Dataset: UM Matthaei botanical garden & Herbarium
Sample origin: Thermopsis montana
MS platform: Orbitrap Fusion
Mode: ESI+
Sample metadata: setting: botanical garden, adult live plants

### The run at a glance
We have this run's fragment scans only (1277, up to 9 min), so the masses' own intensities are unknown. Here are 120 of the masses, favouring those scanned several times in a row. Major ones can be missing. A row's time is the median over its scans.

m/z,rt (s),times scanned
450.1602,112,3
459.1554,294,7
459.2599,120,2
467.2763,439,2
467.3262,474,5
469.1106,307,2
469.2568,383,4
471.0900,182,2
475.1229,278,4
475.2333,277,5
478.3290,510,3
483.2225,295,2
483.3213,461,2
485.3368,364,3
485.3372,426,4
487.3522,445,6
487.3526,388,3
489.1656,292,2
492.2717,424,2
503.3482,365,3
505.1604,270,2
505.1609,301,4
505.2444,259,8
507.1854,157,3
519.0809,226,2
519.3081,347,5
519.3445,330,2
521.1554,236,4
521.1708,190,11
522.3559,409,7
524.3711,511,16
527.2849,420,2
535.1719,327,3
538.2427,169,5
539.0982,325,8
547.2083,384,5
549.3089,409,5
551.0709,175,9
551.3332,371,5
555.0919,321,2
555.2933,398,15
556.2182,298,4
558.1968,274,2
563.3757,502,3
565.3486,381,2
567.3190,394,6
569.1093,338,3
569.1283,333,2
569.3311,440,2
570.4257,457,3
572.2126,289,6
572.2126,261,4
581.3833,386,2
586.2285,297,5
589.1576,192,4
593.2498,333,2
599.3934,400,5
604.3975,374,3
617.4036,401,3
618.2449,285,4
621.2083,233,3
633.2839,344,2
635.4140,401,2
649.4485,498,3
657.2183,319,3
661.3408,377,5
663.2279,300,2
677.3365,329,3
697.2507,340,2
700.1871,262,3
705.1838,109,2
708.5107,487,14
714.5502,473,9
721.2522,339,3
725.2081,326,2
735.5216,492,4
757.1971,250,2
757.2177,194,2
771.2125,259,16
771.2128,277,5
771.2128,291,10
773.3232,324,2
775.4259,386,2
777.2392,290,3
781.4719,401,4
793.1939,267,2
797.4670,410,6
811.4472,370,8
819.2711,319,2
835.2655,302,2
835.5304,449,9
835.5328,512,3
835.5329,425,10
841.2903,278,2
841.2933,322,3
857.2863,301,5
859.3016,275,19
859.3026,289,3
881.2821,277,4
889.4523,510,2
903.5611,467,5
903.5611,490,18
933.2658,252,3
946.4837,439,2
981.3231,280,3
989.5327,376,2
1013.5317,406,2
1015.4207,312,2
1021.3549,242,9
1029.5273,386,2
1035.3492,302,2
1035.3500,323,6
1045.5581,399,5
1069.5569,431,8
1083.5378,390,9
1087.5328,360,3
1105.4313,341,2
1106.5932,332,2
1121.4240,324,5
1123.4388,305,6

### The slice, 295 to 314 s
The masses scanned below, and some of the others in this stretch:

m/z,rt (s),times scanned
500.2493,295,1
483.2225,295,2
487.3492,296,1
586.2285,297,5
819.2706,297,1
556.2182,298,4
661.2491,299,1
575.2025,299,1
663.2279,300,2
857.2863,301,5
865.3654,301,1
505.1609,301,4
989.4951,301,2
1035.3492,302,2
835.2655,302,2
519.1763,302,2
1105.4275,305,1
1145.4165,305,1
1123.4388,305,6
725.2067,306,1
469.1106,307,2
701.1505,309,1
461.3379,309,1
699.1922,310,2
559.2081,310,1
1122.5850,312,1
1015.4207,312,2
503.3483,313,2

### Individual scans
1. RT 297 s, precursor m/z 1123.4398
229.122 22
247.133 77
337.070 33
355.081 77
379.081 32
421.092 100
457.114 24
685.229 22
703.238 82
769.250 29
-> Likely formula C24H38O14 ([2M+Na]+, ion C48H76NaO28+). Class: Prenol lipids. This ion alone may not settle the call.
Peak formulas, by exact mass: m/z 229.122 C15H17O2+ | m/z 247.133 C15H19O3+ | m/z 457.114 C23H21O10+ | m/z 685.229 C29H42NaO17+

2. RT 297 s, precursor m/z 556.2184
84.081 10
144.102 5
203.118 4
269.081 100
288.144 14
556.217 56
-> [M+H]+ of C29H33NO10; a weak lead is COc1ccc(-c2coc3cc(OC4OC(COC(=O)CC5CCNCC5)C(O)C(O)C4O)ccc3c2=O)cc1 or something close to it. Class: Isoflavonoids.
Peak formulas, by exact mass: m/z 84.081 C5H10N+ | m/z 144.102 C7H14NO2+ | m/z 269.081 C16H13O4+ | m/z 288.144 C13H22NO6+ | m/z 556.217 C29H34NO10+ (precursor)

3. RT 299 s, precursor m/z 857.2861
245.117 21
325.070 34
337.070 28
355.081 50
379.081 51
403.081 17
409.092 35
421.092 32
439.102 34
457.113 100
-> Tentative composition C42H49O19+. This ion alone may not settle the call.
Peak formulas, by exact mass: m/z 245.117 C15H17O3+ | m/z 325.070 C18H13O6+ | m/z 337.070 C19H13O6+ | m/z 355.081 C19H15O7+ | m/z 379.081 C21H15O7+ | m/z 403.081 C23H15O7+ | m/z 409.092 C22H17O8+ | m/z 421.092 C23H17O8+ | m/z 439.102 C23H19O9+ | m/z 457.113 C23H21O10+

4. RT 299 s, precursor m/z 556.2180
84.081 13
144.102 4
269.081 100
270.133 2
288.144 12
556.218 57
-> [M+H]+ of C29H33NO10; a weak lead is COc1ccc(-c2coc3cc(OC4OC(COC(=O)CC5CCNCC5)C(O)C(O)C4O)ccc3c2=O)cc1 or something close to it. Class: Isoflavonoids.
Peak formulas, by exact mass: m/z 84.081 C5H10N+ | m/z 144.102 C7H14NO2+ | m/z 269.081 C16H13O4+ | m/z 288.144 C13H22NO6+ | m/z 556.218 C29H34NO10+ (precursor)

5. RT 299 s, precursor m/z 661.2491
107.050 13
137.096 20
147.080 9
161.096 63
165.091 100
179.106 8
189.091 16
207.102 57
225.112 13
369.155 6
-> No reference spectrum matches. Formula candidates: C33H41O14+, score 0.76. If right, neutral C33H40O14, [M+H]+. If C33H41O14+: peaks explained: 369.155 C18H25O8+, 225.112 C12H17O4+, 207.102 C12H15O3+, 189.091 C12H13O2+, 179.106 C11H15O2+, 165.091 C10H13O2+, 161.096 C11H13O+, 147.080 C10H11O+, 137.096 C9H13O+, 107.050 C7H7O+.

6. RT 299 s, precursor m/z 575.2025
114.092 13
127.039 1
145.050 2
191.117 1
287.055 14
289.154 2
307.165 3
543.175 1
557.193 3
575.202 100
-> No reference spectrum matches. Formula candidates: C31H31N2O9+, score 0.41. Losses from the precursor: H2O to 557.193, CH4O to 543.175. Low-mass fragments fit 114.092 C6H12NO+.

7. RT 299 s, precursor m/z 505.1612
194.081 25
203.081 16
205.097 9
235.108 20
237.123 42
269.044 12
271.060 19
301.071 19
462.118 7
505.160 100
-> Likely calcium adduct ion: CaC15H35N3O11S+.

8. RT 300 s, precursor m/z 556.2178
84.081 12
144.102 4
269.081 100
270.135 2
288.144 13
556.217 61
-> [M+H]+ of C29H33NO10; a weak lead is COc1ccc(-c2coc3cc(OC4OC(COC(=O)CC5CCNCC5)C(O)C(O)C4O)ccc3c2=O)cc1 or something close to it. Class: Isoflavonoids.
Peak formulas, by exact mass: m/z 84.081 C5H10N+ | m/z 144.102 C7H14NO2+ | m/z 269.081 C16H13O4+ | m/z 288.144 C13H22NO6+ | m/z 556.217 C29H34NO10+ (precursor)

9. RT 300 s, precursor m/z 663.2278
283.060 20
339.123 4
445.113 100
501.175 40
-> Likely formula C32H38O15 ([M+H]+, ion C32H39O15+). Class: Isoflavonoids.
Peak formulas, by exact mass: m/z 283.060 C16H11O5+ | m/z 339.123 C20H19O5+ | m/z 445.113 C22H21O10+ | m/z 501.175 C26H29O10+

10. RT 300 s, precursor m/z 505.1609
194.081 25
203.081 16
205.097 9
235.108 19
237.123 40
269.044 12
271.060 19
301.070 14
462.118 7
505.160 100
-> Likely calcium adduct ion: CaC15H35N3O11S+.

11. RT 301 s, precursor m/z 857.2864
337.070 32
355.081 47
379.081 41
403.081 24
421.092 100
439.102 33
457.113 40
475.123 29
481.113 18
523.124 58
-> Tentative composition C40H50NaO19+. This ion alone may not settle the call.
Peak formulas, by exact mass: m/z 337.070 C19H13O6+

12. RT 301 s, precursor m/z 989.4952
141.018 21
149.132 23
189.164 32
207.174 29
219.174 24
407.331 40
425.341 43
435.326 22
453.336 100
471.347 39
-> [M+H]+ of C48H76O21; a weak lead is CC1(C)CCC2(C(=O)OC3OC(CO)C(O)C(O)C3O)CCC3(C)C(=CCC4C5(C)CC(O)C(OC6OC(CO)C(O)C(OC7OC(C(=O)O)C(O)C(O)C7O)C6O)C(C)(CO)C5CCC43C)C2C1 or something close to it.
Peak formulas, by exact mass: m/z 141.018 C6H5O4+ | m/z 149.132 C11H17+ | m/z 189.164 C14H21+ | m/z 207.174 C14H23O+ | m/z 219.174 C15H23O+ | m/z 407.331 C29H43O+ | m/z 425.341 C29H45O2+ | m/z 435.326 C30H43O2+ | m/z 453.336 C30H45O3+ | m/z 471.347 C30H47O4+

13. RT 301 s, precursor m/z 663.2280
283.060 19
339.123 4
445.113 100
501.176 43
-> Likely formula C32H38O15 ([M+H]+, ion C32H39O15+). Class: Isoflavonoids.
Peak formulas, by exact mass: m/z 283.060 C16H11O5+ | m/z 339.123 C20H19O5+ | m/z 445.113 C22H21O10+ | m/z 501.176 C26H29O10+

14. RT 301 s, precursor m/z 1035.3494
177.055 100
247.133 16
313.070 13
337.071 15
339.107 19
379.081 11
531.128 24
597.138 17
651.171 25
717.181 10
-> Likely formula C25H30O11 ([2M+Na]+, ion C50H60NaO22+). This ion alone may not settle the call.
Peak formulas, by exact mass: m/z 177.055 C10H9O3+ | m/z 247.133 C15H19O3+ | m/z 313.070 C17H13O6+ | m/z 337.071 C19H13O6+ | m/z 339.107 C16H19O8+

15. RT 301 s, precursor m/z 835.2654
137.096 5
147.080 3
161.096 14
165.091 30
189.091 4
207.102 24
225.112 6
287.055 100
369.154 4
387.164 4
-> Tentative composition C39H47O20+.
Peak formulas, by exact mass: m/z 137.096 C9H13O+ | m/z 161.096 C11H13O+ | m/z 165.091 C10H13O2+ | m/z 189.091 C12H13O2+ | m/z 207.102 C12H15O3+ | m/z 225.112 C12H17O4+ | m/z 287.055 C15H11O6+ | m/z 369.154 C18H25O8+ | m/z 387.164 C18H27O9+

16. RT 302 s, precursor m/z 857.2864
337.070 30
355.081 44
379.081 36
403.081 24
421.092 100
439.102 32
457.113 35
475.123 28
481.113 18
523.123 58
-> Tentative composition C40H50NaO19+. This ion alone may not settle the call.

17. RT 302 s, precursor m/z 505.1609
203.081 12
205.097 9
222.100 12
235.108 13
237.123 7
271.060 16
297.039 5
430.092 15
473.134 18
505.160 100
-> Likely calcium adduct ion: CaC15H35N3O11S+.

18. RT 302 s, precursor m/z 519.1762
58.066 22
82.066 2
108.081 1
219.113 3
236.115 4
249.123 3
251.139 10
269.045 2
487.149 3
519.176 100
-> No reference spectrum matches. Formula candidates: C28H27N2O8+, score 0.17. Losses from the precursor: CH4O to 487.149. Low-mass fragments fit 108.081 C7H10N+, 82.066 C5H8N+, 58.066 C3H8N+.

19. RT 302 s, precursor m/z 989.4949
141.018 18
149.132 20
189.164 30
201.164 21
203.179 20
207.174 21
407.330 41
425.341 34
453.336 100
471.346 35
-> [M+H]+ of C48H76O21; a weak lead is CC1(C)CCC2(C(=O)OC3OC(CO)C(O)C(O)C3O)CCC3(C)C(=CCC4C5(C)CC(O)C(OC6OC(CO)C(O)C(OC7OC(C(=O)O)C(O)C(O)C7O)C6O)C(C)(CO)C5CCC43C)C2C1 or something close to it.
Peak formulas, by exact mass: m/z 141.018 C6H5O4+ | m/z 149.132 C11H17+ | m/z 189.164 C14H21+ | m/z 201.164 C15H21+ | m/z 203.179 C15H23+ | m/z 207.174 C14H23O+ | m/z 407.330 C29H43O+ | m/z 425.341 C29H45O2+ | m/z 453.336 C30H45O3+ | m/z 471.346 C30H47O4+

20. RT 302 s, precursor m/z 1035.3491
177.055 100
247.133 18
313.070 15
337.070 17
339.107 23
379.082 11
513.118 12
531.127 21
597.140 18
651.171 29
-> Likely formula C25H30O11 ([2M+Na]+, ion C50H60NaO22+). This ion alone may not settle the call.
Peak formulas, by exact mass: m/z 177.055 C10H9O3+ | m/z 247.133 C15H19O3+ | m/z 313.070 C17H13O6+ | m/z 379.082 C21H15O7+

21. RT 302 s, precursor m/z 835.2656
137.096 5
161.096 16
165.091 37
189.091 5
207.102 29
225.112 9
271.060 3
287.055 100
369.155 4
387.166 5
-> Tentative composition C39H47O20+.
Peak formulas, by exact mass: m/z 137.096 C9H13O+ | m/z 161.096 C11H13O+ | m/z 165.091 C10H13O2+ | m/z 189.091 C12H13O2+ | m/z 207.102 C12H15O3+ | m/z 225.112 C12H17O4+ | m/z 287.055 C15H11O6+ | m/z 387.166 C18H27O9+

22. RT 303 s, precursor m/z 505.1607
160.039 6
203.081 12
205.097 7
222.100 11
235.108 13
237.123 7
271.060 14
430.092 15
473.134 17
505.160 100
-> Likely calcium adduct ion: CaC15H35N3O11S+.

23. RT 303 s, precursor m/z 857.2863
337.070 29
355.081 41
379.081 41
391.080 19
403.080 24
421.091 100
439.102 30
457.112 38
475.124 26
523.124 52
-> Tentative composition C40H50NaO19+. This ion alone may not settle the call.

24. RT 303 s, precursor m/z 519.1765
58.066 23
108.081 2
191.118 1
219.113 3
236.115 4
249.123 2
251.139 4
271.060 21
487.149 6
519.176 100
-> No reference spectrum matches. Formula candidates: C28H27N2O8+, score 0.17. Losses from the precursor: CH4O to 487.149. Low-mass fragments fit 108.081 C7H10N+, 58.066 C3H8N+.

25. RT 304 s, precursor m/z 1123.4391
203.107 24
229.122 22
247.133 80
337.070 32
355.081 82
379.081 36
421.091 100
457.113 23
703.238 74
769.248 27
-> Likely formula C24H38O14 ([2M+Na]+, ion C48H76NaO28+). This ion alone may not settle the call.
Peak formulas, by exact mass: m/z 203.107 C13H15O2+ | m/z 229.122 C15H17O2+ | m/z 247.133 C15H19O3+ | m/z 769.248 C24H49O27+

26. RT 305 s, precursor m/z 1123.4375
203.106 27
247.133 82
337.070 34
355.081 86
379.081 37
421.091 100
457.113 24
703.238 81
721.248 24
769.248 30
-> Likely formula C24H38O14 ([2M+Na]+, ion C48H76NaO28+). This ion alone may not settle the call.
Peak formulas, by exact mass: m/z 203.106 C13H15O2+ | m/z 247.133 C15H19O3+ | m/z 769.248 C24H49O27+

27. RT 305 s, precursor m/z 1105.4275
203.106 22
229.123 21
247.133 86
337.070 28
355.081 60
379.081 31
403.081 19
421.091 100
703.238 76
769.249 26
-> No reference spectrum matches. No formula scored well.

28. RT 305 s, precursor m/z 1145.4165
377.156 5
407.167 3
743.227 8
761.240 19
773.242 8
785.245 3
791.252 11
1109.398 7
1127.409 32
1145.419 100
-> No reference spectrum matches. No formula scored well. Losses from the precursor: H2O to 1127.409, 2 H2O to 1109.398.

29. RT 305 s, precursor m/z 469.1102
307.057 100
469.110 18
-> The ion is C22H22NaO10+.
Peak formulas, by exact mass: m/z 307.057 C16H12NaO5+ | m/z 469.110 C22H22NaO10+ (precursor)

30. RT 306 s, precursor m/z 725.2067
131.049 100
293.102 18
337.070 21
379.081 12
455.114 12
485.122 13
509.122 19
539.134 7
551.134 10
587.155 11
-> Likely formula C36H36O16 ([M+H]+, ion C36H37O16+). Class: Flavonoids.
Peak formulas, by exact mass: m/z 131.049 C9H7O+ | m/z 293.102 C15H17O6+ | m/z 337.070 C19H13O6+ | m/z 379.081 C21H15O7+ | m/z 455.114 C27H19O7+ | m/z 485.122 C28H21O8+ | m/z 587.155 C32H27O11+
Possible structures for C36H36O16 [M+H]+ (probability): O=C(C=Cc1ccccc1)OC1C(c2c(O)c(C3OC(CO)C(O)C(O)C3O)c(O)c3c(=O)cc(-c4ccc(O)cc4)oc23)OC(CO)C(O)C1O (in silico), p=0.09 | O=C(C=Cc1ccccc1)OC1C(c2c(O)c(C3OC(CO)C(O)C(O)C3O)c3oc(-c4ccc(O)cc4)cc(=O)c3c2O)OC(CO)C(O)C1O (in silico), p=0.05 | not listed, p=0.86

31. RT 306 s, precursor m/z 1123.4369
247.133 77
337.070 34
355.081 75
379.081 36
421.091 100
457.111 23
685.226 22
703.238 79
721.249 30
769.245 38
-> Likely formula C24H38O14 ([2M+Na]+, ion C48H76NaO28+). This ion alone may not settle the call.
Peak formulas, by exact mass: m/z 247.133 C15H19O3+ | m/z 337.070 C19H13O6+ | m/z 355.081 C19H15O7+ | m/z 769.245 C24H49O27+

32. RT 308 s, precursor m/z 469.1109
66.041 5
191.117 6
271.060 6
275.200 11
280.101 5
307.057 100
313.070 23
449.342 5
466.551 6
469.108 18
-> Likely formula C22H22O10 ([M+Na]+, ion C22H22NaO10+).
Peak formulas, by exact mass: m/z 271.060 C15H11O5+ | m/z 307.057 C16H12NaO5+ | m/z 469.108 C22H22NaO10+ (precursor)

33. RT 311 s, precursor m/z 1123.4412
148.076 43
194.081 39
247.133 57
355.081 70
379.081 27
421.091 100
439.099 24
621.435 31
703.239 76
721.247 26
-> Likely formula C24H38O14 ([2M+Na]+, ion C48H76NaO28+). This ion alone may not settle the call.
Peak formulas, by exact mass: m/z 247.133 C15H19O3+ | m/z 355.081 C19H15O7+ | m/z 379.081 C21H15O7+ | m/z 439.099 C21H20NaO9+

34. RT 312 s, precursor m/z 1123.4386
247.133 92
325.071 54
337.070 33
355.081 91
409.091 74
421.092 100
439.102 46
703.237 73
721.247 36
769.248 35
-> Likely formula C24H38O14 ([2M+Na]+, ion C48H76NaO28+). This ion alone may not settle the call.
Peak formulas, by exact mass: m/z 247.133 C15H19O3+ | m/z 325.071 C18H13O6+ | m/z 769.248 C24H49O27+

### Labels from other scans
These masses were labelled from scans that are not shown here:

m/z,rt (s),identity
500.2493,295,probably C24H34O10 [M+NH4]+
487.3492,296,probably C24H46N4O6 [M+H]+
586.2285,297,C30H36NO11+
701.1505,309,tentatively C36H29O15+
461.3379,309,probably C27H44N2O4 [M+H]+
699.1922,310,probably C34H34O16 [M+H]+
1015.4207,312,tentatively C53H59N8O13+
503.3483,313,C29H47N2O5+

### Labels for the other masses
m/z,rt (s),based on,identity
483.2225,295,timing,probably [M+H]+ of the molecule that gives 500.2493 (C24H34O10)
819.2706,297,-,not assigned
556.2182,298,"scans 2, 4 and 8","tentatively COc1ccc(-c2coc3cc(OC4OC(COC(=O)CC5CCNCC5)C(O)C(O)C4O)ccc3c2=O)cc1 or an isomer, C29H33NO10 [M+H]+"
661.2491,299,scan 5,not assigned
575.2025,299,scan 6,not assigned
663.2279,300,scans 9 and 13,probably C32H38O15 [M+H]+
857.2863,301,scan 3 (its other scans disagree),tentatively C42H49O19+
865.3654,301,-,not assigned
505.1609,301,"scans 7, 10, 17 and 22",probably a calcium adduct ion
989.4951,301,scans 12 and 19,"tentatively CC1(C)CCC2(C(=O)OC3OC(CO)C(O)C(O)C3O)CCC3(C)C(=CCC4C5(C)CC(O)C(OC6OC(CO)C(O)C(OC7OC(C(=O)O)C(O)C(O)C7O)C6O)C(C)(CO)C5CCC43C)C2C1 or an isomer, C48H76O21 [M+H]+"
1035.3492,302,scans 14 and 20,probably C25H30O11 [2M+Na]+
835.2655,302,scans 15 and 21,tentatively C39H47O20+
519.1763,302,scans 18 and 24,not assigned
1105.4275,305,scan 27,not assigned
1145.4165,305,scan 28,not assigned
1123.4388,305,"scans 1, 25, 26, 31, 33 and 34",probably C24H38O14 [2M+Na]+
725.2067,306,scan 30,probably C36H36O16 [M+H]+
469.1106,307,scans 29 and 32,probably C22H22O10 [M+Na]+
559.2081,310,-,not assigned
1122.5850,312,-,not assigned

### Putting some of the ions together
- At 295 s, 2 masses probably come from one molecule, C24H34O10: 500.2493 [M+NH4]+ and 483.2225 [M+H]+.